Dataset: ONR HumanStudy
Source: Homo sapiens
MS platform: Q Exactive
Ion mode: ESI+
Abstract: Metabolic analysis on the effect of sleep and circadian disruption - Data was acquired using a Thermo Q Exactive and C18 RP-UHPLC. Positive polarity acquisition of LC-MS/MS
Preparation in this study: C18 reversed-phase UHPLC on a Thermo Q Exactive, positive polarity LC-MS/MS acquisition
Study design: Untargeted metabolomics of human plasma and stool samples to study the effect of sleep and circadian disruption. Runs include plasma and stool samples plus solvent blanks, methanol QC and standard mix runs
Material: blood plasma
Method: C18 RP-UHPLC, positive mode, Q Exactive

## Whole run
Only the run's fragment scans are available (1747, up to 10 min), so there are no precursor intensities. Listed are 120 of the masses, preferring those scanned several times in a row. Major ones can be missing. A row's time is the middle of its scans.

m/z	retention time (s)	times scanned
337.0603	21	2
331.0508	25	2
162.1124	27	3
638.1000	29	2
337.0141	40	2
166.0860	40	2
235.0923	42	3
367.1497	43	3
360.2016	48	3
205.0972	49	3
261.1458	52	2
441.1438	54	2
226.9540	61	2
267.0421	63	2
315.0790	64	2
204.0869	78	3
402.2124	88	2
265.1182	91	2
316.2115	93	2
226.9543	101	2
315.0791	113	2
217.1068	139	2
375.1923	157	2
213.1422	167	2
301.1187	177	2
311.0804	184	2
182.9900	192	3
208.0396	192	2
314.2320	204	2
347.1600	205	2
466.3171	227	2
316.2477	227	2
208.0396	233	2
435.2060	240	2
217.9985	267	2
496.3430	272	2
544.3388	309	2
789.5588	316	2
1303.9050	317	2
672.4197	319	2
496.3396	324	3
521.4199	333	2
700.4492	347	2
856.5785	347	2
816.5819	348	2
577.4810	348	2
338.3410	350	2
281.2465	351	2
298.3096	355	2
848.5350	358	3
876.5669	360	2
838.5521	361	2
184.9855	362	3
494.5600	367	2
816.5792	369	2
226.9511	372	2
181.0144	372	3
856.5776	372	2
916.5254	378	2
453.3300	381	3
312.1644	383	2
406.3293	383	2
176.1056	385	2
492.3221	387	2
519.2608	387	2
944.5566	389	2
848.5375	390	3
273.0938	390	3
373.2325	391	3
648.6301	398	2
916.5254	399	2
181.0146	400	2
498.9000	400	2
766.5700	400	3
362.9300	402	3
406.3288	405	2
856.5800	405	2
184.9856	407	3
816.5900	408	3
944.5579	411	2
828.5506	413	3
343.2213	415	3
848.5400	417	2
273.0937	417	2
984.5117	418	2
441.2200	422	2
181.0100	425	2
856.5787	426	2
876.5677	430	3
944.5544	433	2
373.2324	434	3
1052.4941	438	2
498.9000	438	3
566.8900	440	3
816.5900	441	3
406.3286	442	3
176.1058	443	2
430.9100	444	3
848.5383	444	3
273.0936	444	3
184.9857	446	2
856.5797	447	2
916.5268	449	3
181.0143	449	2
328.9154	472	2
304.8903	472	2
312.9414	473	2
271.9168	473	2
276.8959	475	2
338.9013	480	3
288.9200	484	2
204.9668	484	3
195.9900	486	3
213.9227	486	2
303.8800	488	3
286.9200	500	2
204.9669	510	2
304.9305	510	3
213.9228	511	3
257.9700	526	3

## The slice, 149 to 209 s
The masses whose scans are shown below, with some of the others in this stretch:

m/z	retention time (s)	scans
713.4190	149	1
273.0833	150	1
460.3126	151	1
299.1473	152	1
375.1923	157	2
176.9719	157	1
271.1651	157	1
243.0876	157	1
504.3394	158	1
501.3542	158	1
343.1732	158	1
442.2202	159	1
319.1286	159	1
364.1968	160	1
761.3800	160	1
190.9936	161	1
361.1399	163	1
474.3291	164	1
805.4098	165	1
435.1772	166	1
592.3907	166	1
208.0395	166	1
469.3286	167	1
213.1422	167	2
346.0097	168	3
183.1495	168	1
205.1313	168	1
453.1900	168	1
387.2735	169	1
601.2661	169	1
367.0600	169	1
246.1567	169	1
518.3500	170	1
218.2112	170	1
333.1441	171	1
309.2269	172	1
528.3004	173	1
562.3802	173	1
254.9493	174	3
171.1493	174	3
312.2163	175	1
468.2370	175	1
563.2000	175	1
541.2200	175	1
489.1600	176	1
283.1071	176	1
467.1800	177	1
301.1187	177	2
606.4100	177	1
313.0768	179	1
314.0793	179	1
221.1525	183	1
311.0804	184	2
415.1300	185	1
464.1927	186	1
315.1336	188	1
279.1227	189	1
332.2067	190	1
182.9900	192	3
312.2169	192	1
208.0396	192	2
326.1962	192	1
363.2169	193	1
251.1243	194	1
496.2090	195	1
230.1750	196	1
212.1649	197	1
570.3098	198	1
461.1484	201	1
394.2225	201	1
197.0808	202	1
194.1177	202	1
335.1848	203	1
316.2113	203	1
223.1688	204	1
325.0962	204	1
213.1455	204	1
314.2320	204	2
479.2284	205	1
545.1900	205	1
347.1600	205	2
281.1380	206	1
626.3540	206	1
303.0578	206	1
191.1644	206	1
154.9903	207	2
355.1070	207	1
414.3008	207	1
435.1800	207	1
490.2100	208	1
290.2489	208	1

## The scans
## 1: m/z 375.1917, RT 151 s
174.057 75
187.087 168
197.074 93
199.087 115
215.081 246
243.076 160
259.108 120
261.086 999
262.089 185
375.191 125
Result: Best ion formula, uncertain: C20H27N2O5+. This scan alone may not settle the call.
Chance of each structure for C20H26N2O5 [M+H]+: CC(C)CC1(C(=O)O)NC(c2ccccc2O)C2C(=O)N(C(C)C)C(=O)C21 0.10; other 0.90
Annotated peaks: 187.087 C11H11N2O+; 199.087 C12H11N2O+; 215.081 C12H11N2O2+; 243.076 C13H11N2O3+; 259.108 C14H15N2O3+; 261.086 C13H13N2O4+; 375.191 C20H27N2O5+ precursor

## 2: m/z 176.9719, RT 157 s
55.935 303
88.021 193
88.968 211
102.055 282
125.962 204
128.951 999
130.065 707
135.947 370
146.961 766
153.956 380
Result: Reads as inorganic or metal-containing ion.

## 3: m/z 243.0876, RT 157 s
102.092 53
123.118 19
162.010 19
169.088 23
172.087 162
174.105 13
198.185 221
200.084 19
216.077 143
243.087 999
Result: [M+H]+ of C12H10N4O2: lumichrome, Cc1cc2nc3[nH]c(=O)[nH]c(=O)c3nc2cc1C. Class: Pteridines and derivatives.
Chance of each structure for C12H10N4O2 [M+H]+: lumichrome, Cc1cc2nc3[nH]c(=O)[nH]c(=O)c3nc2cc1C 0.95; other 0.05
Annotated peaks: 172.087 C10H10N3+ loss of C2HNO2; 216.077 C11H10N3O2+ loss of HCN; 243.087 C12H11N4O2+ precursor

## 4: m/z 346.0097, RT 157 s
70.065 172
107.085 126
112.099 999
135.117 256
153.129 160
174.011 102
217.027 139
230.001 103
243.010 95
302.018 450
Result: Likely iron adduct ion: FeC10H14N2O8+. This scan alone may not settle the call.

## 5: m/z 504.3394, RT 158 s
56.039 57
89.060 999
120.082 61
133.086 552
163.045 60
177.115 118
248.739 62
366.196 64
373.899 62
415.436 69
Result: Tentatively CCOCCOCCOCCOCCOCCOCCOCCOCCOCCOCCO (C22H46O11, [M+NH4]+). Class: Organooxygen compounds.
Chance of each structure for C22H46O11 [M+NH4]+: CCOCCOCCOCCOCCOCCOCCOCCOCCOCCOCCO 0.60; OCCOCCOCCOCCOCCCCOCCOCCOCCOCCOCCO 0.03; other 0.37
Annotated peaks: 89.060 C4H9O2+; 133.086 C6H13O3+; 177.115 C11H15NO+•

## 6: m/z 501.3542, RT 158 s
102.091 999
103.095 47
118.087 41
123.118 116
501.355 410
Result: Fragments with one fitting formula: 123.118 C9H15+. Candidate ion formulas, none certain: C26H49N2O7+, score 0.12. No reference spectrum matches.

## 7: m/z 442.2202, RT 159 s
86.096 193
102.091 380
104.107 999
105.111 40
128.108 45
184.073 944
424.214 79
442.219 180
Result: A weak lead: LPC 10:1;O2, C18H36NO9P, [M+H]+.
Annotated peaks: 86.096 C5H12N+; 102.091 C5H12NO+; 104.107 C5H14NO+; 184.073 C5H15NO4P+; 442.219 C18H37NO9P+ precursor

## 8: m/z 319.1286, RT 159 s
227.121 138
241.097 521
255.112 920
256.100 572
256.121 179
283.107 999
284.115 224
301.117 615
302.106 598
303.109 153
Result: Ion C16H19N2O5+, likely [M+H]+ of C16H18N2O5; structure open.
Chance of each structure for C16H18N2O5 [M+H]+: C=CC1=C(C)C(=O)NC1=CC1(O)NC(=O)C(CCC(=O)O)=C1C 0.16; C=CC1=C(C)C(=O)NC1(O)C=C1NC(=O)C(CCC(=O)O)=C1C 0.15; C=CC1=C(C)C(O)(C=C2NC(=O)C(CCC(=O)O)=C2C)NC1=O 0.12; C=CC1=C(C)C(=CC2(O)NC(=O)C(CCC(=O)O)=C2C)NC1=O 0.12; other 0.45
Annotated peaks: 241.097 C14H13N2O2+ loss of C2H6O3; 255.112 C15H15N2O2+ loss of CH2O2 + H2O; 256.121 C15H16N2O2+•; 283.107 C16H15N2O3+ loss of 2 H2O; 284.115 C16H16N2O3+•; 301.117 C16H17N2O4+ loss of H2O

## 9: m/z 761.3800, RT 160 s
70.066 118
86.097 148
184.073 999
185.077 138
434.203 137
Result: Fragments with one fitting formula: 86.097 C5H12N+, 70.066 C4H8N+. No confident formula. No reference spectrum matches.

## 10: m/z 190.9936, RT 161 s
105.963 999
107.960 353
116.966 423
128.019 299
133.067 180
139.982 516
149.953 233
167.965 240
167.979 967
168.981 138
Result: Reads as inorganic or metal-containing ion.

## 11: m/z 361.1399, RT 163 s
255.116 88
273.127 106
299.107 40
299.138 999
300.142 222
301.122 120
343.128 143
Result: Ion C18H21N2O6+, likely [M+H]+ of C18H20N2O6; structure open. This scan alone may not settle the call.
Annotated peaks: 299.138 C17H19N2O3+ loss of CH2O3; 343.128 C18H19N2O5+ loss of H2O

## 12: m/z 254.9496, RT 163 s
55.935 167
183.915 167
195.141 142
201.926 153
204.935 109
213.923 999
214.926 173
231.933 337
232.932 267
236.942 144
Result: Reads as inorganic or metal-containing ion.

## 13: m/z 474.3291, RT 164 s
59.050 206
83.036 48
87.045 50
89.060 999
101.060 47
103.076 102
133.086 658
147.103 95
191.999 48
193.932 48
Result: Ion C21H48NO10+, likely [M+NH4]+ of C21H44O10; structure open. Class: Organooxygen compounds.
Chance of each structure for C21H44O10 [M+NH4]+: CCOCCOCCOCCOCCOCCOCCOCCOCCOCCOC 0.12; other 0.88
Annotated peaks: 59.050 C3H7O+; 87.045 C4H7O2+; 89.060 C4H9O2+; 101.060 C5H9O2+; 103.076 C5H11O2+; 133.086 C6H13O3+; 147.103 C7H15O3+

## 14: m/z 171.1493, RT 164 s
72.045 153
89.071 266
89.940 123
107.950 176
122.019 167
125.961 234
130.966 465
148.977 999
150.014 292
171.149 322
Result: Best ion formula, uncertain: C9H19N2O+. This scan alone may not settle the call. Much of the strong signal is not assigned to this ion.

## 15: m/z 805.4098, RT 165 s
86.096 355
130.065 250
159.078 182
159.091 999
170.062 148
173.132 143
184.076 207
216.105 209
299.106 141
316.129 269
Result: Tentatively CC(C)CC(NC(=O)C(C)NC(=O)C(CO)NC(=O)C(CC(C)C)NC(=O)C(Cc1c[nH]c2ccccc12)NC(=O)C(CCC(=O)O)NC(=O)C(N)CO)C(=O)O or a related isomer (C37H56N8O12, [M+H]+). Class: Polypeptides.
Annotated peaks: 86.096 C5H12N+; 130.065 C9H8N+; 159.078 C9H9N3+•; 159.091 C10H11N2+; 173.132 C13H17+; 184.076 C12H10NO+

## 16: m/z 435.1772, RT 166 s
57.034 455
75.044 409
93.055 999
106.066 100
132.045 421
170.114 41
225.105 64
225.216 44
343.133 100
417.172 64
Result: Best ion formula, uncertain: C21H27N2O8+.
Chance of each structure for C21H26N2O8 [M+H]+: O=C(Nc1ccc(Cc2ccc(NC(=O)OCC(O)CO)cc2)cc1)OCC(O)CO (in silico) 0.18; other 0.82
Annotated peaks: 57.034 C3H5O+; 75.044 C3H7O2+; 93.055 C3H9O3+; 106.066 C7H8N+; 132.045 C8H6NO+

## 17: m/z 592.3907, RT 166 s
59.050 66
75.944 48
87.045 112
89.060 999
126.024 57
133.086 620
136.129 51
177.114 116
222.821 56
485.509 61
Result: Ion C26H58NO13+, likely [M+NH4]+ of C26H54O13; structure open. Class: Organooxygen compounds.
Chance of each structure for C26H54O13 [M+NH4]+: CCOCCOCCOCCOCCOCCOCCOCCOCCOCCOCCOCCOCCO 0.16; OCCOCCOCCOCCOCCOCCCCOCCOCCOCCOCCOCCOCCO 0.09; other 0.75
Annotated peaks: 59.050 C3H7O+; 87.045 C4H7O2+; 89.060 C4H9O2+; 133.086 C6H13O3+; 177.114 C11H15NO+•

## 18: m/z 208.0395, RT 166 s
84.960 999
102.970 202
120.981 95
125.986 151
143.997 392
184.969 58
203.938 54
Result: Likely calcium adduct ion: CaC7H10N3O2+.

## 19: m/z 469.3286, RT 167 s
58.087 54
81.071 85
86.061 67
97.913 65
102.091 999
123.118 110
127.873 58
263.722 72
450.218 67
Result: Best ion formula, uncertain: C25H45N2O6+.
Annotated peaks: 81.071 C6H9+; 86.061 C4H8NO+; 102.091 C5H12NO+; 123.118 C9H15+

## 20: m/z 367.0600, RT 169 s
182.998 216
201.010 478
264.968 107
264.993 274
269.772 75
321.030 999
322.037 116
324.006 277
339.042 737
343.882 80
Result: Mass differences fit CH3NO to 322.037. Candidate ion formulas, none certain: C15H15N2O7S+, score 0.49. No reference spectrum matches.

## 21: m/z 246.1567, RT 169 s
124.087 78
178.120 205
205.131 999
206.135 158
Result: Best ion formula, uncertain: C12H21N3NaO+. This ion alone may not settle the call.
Annotated peaks: 124.087 C6H10N3+; 178.120 C9H17NNaO+ loss of C3H4N2; 205.131 C10H18N2NaO+ loss of C2H3N

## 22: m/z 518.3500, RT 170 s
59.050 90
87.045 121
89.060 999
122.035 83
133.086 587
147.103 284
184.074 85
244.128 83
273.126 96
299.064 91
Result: Composition C23H52NO11+; not identified further. Class: Organooxygen compounds.
Annotated peaks: 59.050 C3H7O+; 87.045 C4H7O2+; 89.060 C4H9O2+; 133.086 C6H13O3+

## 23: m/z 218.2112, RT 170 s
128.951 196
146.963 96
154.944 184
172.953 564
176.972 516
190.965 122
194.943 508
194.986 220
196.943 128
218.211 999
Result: Composition C12H28NO2+; not identified further. This scan alone may not settle the call. Much of the strong signal is not assigned to this ion.

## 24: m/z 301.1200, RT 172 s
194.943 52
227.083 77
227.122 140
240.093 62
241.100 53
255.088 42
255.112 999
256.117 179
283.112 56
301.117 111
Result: Ion C16H17N2O4+, likely [M+H]+ of C16H16N2O4; structure open. This scan alone may not settle the call.
Annotated peaks: 227.083 C13H11N2O2+ loss of C3H6O2; 255.112 C15H15N2O2+ loss of CH2O2; 301.117 C16H17N2O4+ precursor

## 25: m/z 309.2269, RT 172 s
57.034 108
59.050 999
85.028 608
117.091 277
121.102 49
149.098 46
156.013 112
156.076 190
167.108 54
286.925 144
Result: Tentatively PPG (5), CC(O)COC(C)COC(C)COC(C)COC(C)CO (C15H32O6, [M+H]+). Class: Organooxygen compounds.
Chance of each structure for C15H32O6 [M+H]+: PPG (5), CC(O)COC(C)COC(C)COC(C)COC(C)CO 0.59; CC(O)COCC(C)OC(C)COCC(C)OC(C)CO 0.03; other 0.38
Annotated peaks: 57.034 C3H5O+; 59.050 C3H7O+; 85.028 C4H5O2+; 117.091 C6H13O2+; 121.102 C9H13+

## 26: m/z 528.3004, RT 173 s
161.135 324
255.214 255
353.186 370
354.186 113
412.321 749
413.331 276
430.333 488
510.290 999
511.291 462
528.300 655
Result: Ion C27H46NO7S+, likely [M+H]+ of C27H45NO7S; structure open. Class: Steroids and steroid derivatives.
Annotated peaks: 161.135 C9H21S+; 255.214 C16H31S+; 430.333 C27H44NO3+ loss of H2O4S; 510.290 C27H44NO6S+ loss of H2O; 528.300 C27H46NO7S+ precursor

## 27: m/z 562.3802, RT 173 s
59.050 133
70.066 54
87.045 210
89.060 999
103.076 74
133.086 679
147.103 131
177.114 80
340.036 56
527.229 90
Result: Ion C25H56NO12+, likely [M+NH4]+ of C25H52O12; structure open. Class: Organooxygen compounds.
Chance of each structure for C25H52O12 [M+NH4]+: CC(C)OCCOCCOCCOCCOCCOCCOCCOCCOCCOCCOCCO 0.06; CCOCCOCCOCCOCCOCCOCCOCCOCCOCCOCCOCCOC 0.05; CC(COCCOCCOCCOCCOCCO)OCC(C)OCC(C)OCCOCCOCCO (in silico) 0.04; other 0.85
Annotated peaks: 59.050 C3H7O+; 87.045 C4H7O2+; 89.060 C4H9O2+; 103.076 C5H11O2+; 133.086 C6H13O3+

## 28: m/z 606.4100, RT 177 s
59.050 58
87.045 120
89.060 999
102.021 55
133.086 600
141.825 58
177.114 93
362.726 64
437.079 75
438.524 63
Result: Ion C27H60NO13+, likely [M+NH4]+ of C27H56O13; structure open. Class: Organooxygen compounds.
Annotated peaks: 59.050 C3H7O+; 87.045 C4H7O2+; 89.060 C4H9O2+; 133.086 C6H13O3+

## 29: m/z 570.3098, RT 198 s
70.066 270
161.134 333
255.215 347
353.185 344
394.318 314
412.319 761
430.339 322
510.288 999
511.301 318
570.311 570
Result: Ion C29H48NO8S+, likely [M+H]+ of C29H47NO8S; structure open. Class: Steroids and steroid derivatives.
Annotated peaks: 70.066 C4H8N+; 255.215 C16H31S+; 412.319 C27H42NO2+; 510.288 C27H44NO6S+ loss of C2H4O2; 570.311 C29H48NO8S+ precursor

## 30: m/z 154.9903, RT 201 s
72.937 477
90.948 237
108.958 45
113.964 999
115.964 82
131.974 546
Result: Reads as inorganic or metal-containing ion.

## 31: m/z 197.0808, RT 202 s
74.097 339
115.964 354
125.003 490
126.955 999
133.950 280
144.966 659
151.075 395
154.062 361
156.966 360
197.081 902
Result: Likely calcium adduct ion: CaC5H16N3ONa+.

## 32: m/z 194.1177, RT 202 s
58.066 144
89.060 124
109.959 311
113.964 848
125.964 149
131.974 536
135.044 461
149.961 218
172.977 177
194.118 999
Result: Best ion formula, uncertain: C11H16NO2+. Much of the strong signal is not assigned to this ion.

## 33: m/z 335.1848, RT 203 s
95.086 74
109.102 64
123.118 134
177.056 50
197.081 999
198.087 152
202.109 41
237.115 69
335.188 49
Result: Best ion formula, uncertain: C17H28NaO5+. This scan alone may not settle the call.
Annotated peaks: 95.086 C7H11+; 109.102 C8H13+; 123.118 C9H15+; 197.081 C10H13O4+

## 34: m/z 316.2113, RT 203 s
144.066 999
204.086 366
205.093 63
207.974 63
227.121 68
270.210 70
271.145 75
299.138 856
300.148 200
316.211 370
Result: Composition C16H30NO5+; not identified further. This scan alone may not settle the call.
Annotated peaks: 204.086 C8H14NO5+; 316.211 C16H30NO5+ precursor

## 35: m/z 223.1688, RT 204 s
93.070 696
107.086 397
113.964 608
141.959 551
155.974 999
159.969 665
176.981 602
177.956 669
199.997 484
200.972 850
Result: Composition C14H23O2+; not identified further. Much of the strong signal is not assigned to this ion.

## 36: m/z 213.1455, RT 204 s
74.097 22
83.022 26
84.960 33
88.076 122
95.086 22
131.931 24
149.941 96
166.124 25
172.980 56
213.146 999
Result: Composition C10H22NaO3+; not identified further. This ion alone may not settle the call.

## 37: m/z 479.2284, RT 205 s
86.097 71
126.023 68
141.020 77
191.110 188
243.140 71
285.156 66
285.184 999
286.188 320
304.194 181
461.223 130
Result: Best ion formula, uncertain: C25H35O9+. This scan alone may not settle the call.
Annotated peaks: 285.156 C11H25O8+; 285.184 C19H25O2+

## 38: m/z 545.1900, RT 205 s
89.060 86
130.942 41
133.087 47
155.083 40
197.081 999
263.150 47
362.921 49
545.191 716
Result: Fragments with one fitting formula: 89.060 C4H9O2+. Candidate ion formulas, none certain: C28H30N2NaO8+, score 0.20. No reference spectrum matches.

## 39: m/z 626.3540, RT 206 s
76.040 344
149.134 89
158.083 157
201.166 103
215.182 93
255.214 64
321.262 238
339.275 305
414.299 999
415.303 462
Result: Tentatively Glycochenodeoxycholic acid 3-glucuronide, CC(CCC(=O)NCC(=O)O)C1CCC2C3C(O)CC4CC(OC5OC(C(=O)O)C(O)C(O)C5O)CCC4(C)C3CCC12C or a related isomer (C32H51NO11, [M+H]+). Class: Steroids and steroid derivatives.
Chance of each structure for C32H51NO11 [M+H]+: Glycochenodeoxycholic acid 3-glucuronide, CC(CCC(=O)NCC(=O)O)C1CCC2C3C(O)CC4CC(OC5OC(C(=O)O)C(O)C(O)C5O)CCC4(C)C3CCC12C 0.18; CC(CCC(=O)NCC(=O)O)C1CCC2C3CCC4CC(OC5OC(C(=O)O)C(O)C(O)C5O)CCC4(C)C3CC(O)C12C (in silico) 0.04; other 0.78
Annotated peaks: 76.040 C2H6NO2+; 321.262 C17H37O5+; 414.299 C26H40NO3+

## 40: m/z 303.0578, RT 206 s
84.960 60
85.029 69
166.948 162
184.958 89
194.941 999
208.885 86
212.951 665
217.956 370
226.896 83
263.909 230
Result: Reads as inorganic or metal-containing ion.

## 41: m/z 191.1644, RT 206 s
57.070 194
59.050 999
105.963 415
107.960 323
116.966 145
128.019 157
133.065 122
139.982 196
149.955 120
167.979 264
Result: Best ion formula, uncertain: C10H23O3+. Much of the strong signal is not assigned to this ion.

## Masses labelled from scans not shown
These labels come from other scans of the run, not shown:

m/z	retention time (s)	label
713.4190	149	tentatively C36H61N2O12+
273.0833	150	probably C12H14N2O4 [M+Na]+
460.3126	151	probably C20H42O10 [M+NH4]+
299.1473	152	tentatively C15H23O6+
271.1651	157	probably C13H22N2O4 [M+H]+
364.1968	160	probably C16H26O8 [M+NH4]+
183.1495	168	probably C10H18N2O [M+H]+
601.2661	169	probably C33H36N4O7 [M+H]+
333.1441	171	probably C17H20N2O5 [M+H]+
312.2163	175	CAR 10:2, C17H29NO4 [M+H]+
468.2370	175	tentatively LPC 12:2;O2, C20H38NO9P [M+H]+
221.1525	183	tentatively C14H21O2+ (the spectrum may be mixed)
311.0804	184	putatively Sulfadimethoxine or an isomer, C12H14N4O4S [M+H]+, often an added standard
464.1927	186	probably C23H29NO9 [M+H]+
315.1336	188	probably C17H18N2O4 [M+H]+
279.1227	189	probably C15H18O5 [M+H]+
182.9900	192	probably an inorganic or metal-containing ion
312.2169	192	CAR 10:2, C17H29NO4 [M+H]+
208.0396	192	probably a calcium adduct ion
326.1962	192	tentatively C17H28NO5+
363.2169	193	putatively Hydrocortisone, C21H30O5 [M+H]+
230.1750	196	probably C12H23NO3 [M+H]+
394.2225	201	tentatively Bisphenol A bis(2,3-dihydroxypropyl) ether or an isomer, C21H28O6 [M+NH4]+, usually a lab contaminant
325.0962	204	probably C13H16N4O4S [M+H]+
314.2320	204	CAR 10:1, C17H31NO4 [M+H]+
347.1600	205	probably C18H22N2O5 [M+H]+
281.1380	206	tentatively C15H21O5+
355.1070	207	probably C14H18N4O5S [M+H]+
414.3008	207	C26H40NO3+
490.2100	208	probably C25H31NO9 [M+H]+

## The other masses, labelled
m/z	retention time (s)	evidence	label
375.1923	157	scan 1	tentatively C20H27N2O5+
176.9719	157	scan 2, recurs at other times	probably an inorganic or metal-containing ion (perhaps background, or a peak's tail)
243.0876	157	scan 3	lumichrome, C12H10N4O2 [M+H]+
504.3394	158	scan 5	tentatively CCOCCOCCOCCOCCOCCOCCOCCOCCOCCOCCO, C22H46O11 [M+NH4]+, usually a lab contaminant
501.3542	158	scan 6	unlabelled
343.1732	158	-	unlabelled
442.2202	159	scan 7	tentatively LPC 10:1;O2, C18H36NO9P [M+H]+
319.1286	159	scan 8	probably C16H18N2O5 [M+H]+
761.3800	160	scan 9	unlabelled
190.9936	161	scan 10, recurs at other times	probably an inorganic or metal-containing ion (perhaps background, or a peak's tail)
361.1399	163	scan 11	probably C18H20N2O6 [M+H]+
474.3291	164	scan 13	probably C21H44O10 [M+NH4]+
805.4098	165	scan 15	tentatively CC(C)CC(NC(=O)C(C)NC(=O)C(CO)NC(=O)C(CC(C)C)NC(=O)C(Cc1c[nH]c2ccccc12)NC(=O)C(CCC(=O)O)NC(=O)C(N)CO)C(=O)O or an isomer, C37H56N8O12 [M+H]+
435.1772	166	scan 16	tentatively C21H27N2O8+
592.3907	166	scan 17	probably C26H54O13 [M+NH4]+
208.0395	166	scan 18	probably a calcium adduct ion
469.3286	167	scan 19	tentatively C25H45N2O6+
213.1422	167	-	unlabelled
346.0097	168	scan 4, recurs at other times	probably an iron adduct ion (perhaps background, or a peak's tail)
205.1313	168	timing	probably [M+Na]+ of the molecule that gives 183.1495 (C10H18N2O)
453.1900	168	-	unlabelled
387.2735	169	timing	probably [2M+Na]+ of the molecule that gives 183.1495 (C10H18N2O)
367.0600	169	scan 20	unlabelled
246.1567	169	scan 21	tentatively C12H21N3NaO+
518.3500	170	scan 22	C23H52NO11+
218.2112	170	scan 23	probably C12H28NO2+ (the spectrum may be mixed)
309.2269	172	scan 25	tentatively PPG (5), C15H32O6 [M+H]+, usually a lab contaminant
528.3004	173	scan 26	probably C27H45NO7S [M+H]+
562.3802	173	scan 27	probably C25H52O12 [M+NH4]+
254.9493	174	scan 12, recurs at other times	probably an inorganic or metal-containing ion (perhaps background, or a peak's tail)
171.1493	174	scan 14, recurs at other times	tentatively C9H19N2O+ (the spectrum may be mixed) (perhaps background, or a peak's tail)
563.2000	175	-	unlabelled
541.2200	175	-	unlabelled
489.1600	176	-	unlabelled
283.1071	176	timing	probably [M+H-H2O]+ of the molecule that gives 301.1187 (C16H16N2O4)
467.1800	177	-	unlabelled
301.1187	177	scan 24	probably C16H16N2O4 [M+H]+
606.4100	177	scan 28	probably C27H56O13 [M+NH4]+
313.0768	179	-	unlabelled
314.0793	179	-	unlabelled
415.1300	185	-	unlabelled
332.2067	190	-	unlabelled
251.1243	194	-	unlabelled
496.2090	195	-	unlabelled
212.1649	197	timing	probably [M+H-H2O]+ of the molecule that gives 230.1750 (C12H23NO3)
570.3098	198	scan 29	probably C29H47NO8S [M+H]+
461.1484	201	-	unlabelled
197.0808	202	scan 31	probably a calcium adduct ion
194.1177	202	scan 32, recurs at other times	tentatively C11H16NO2+ (the spectrum may be mixed) (perhaps background, or a peak's tail)
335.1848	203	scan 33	tentatively C17H28NaO5+
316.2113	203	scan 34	probably C16H30NO5+
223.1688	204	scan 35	probably C14H23O2+ (the spectrum may be mixed)
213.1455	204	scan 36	probably C10H22NaO3+
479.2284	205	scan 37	tentatively C25H35O9+
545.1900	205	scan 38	unlabelled
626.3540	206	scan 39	tentatively Glycochenodeoxycholic acid 3-glucuronide or an isomer, C32H51NO11 [M+H]+
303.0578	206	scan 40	probably an inorganic or metal-containing ion
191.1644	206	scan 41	tentatively C10H23O3+ (the spectrum may be mixed)
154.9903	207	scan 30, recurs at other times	probably an inorganic or metal-containing ion (perhaps background, or a peak's tail)
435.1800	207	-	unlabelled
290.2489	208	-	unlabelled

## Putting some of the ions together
- At 168 s, 3 masses probably come from one molecule, C10H18N2O: 183.1495 [M+H]+, 205.1313 [M+Na]+ and 387.2735 [2M+Na]+.
- At 177 s, 2 masses probably come from one molecule, C16H16N2O4: 301.1187 [M+H]+ and 283.1071 [M+H-H2O]+.
- At 196 s, 2 masses probably come from one molecule, C12H23NO3: 230.1750 [M+H]+ and 212.1649 [M+H-H2O]+.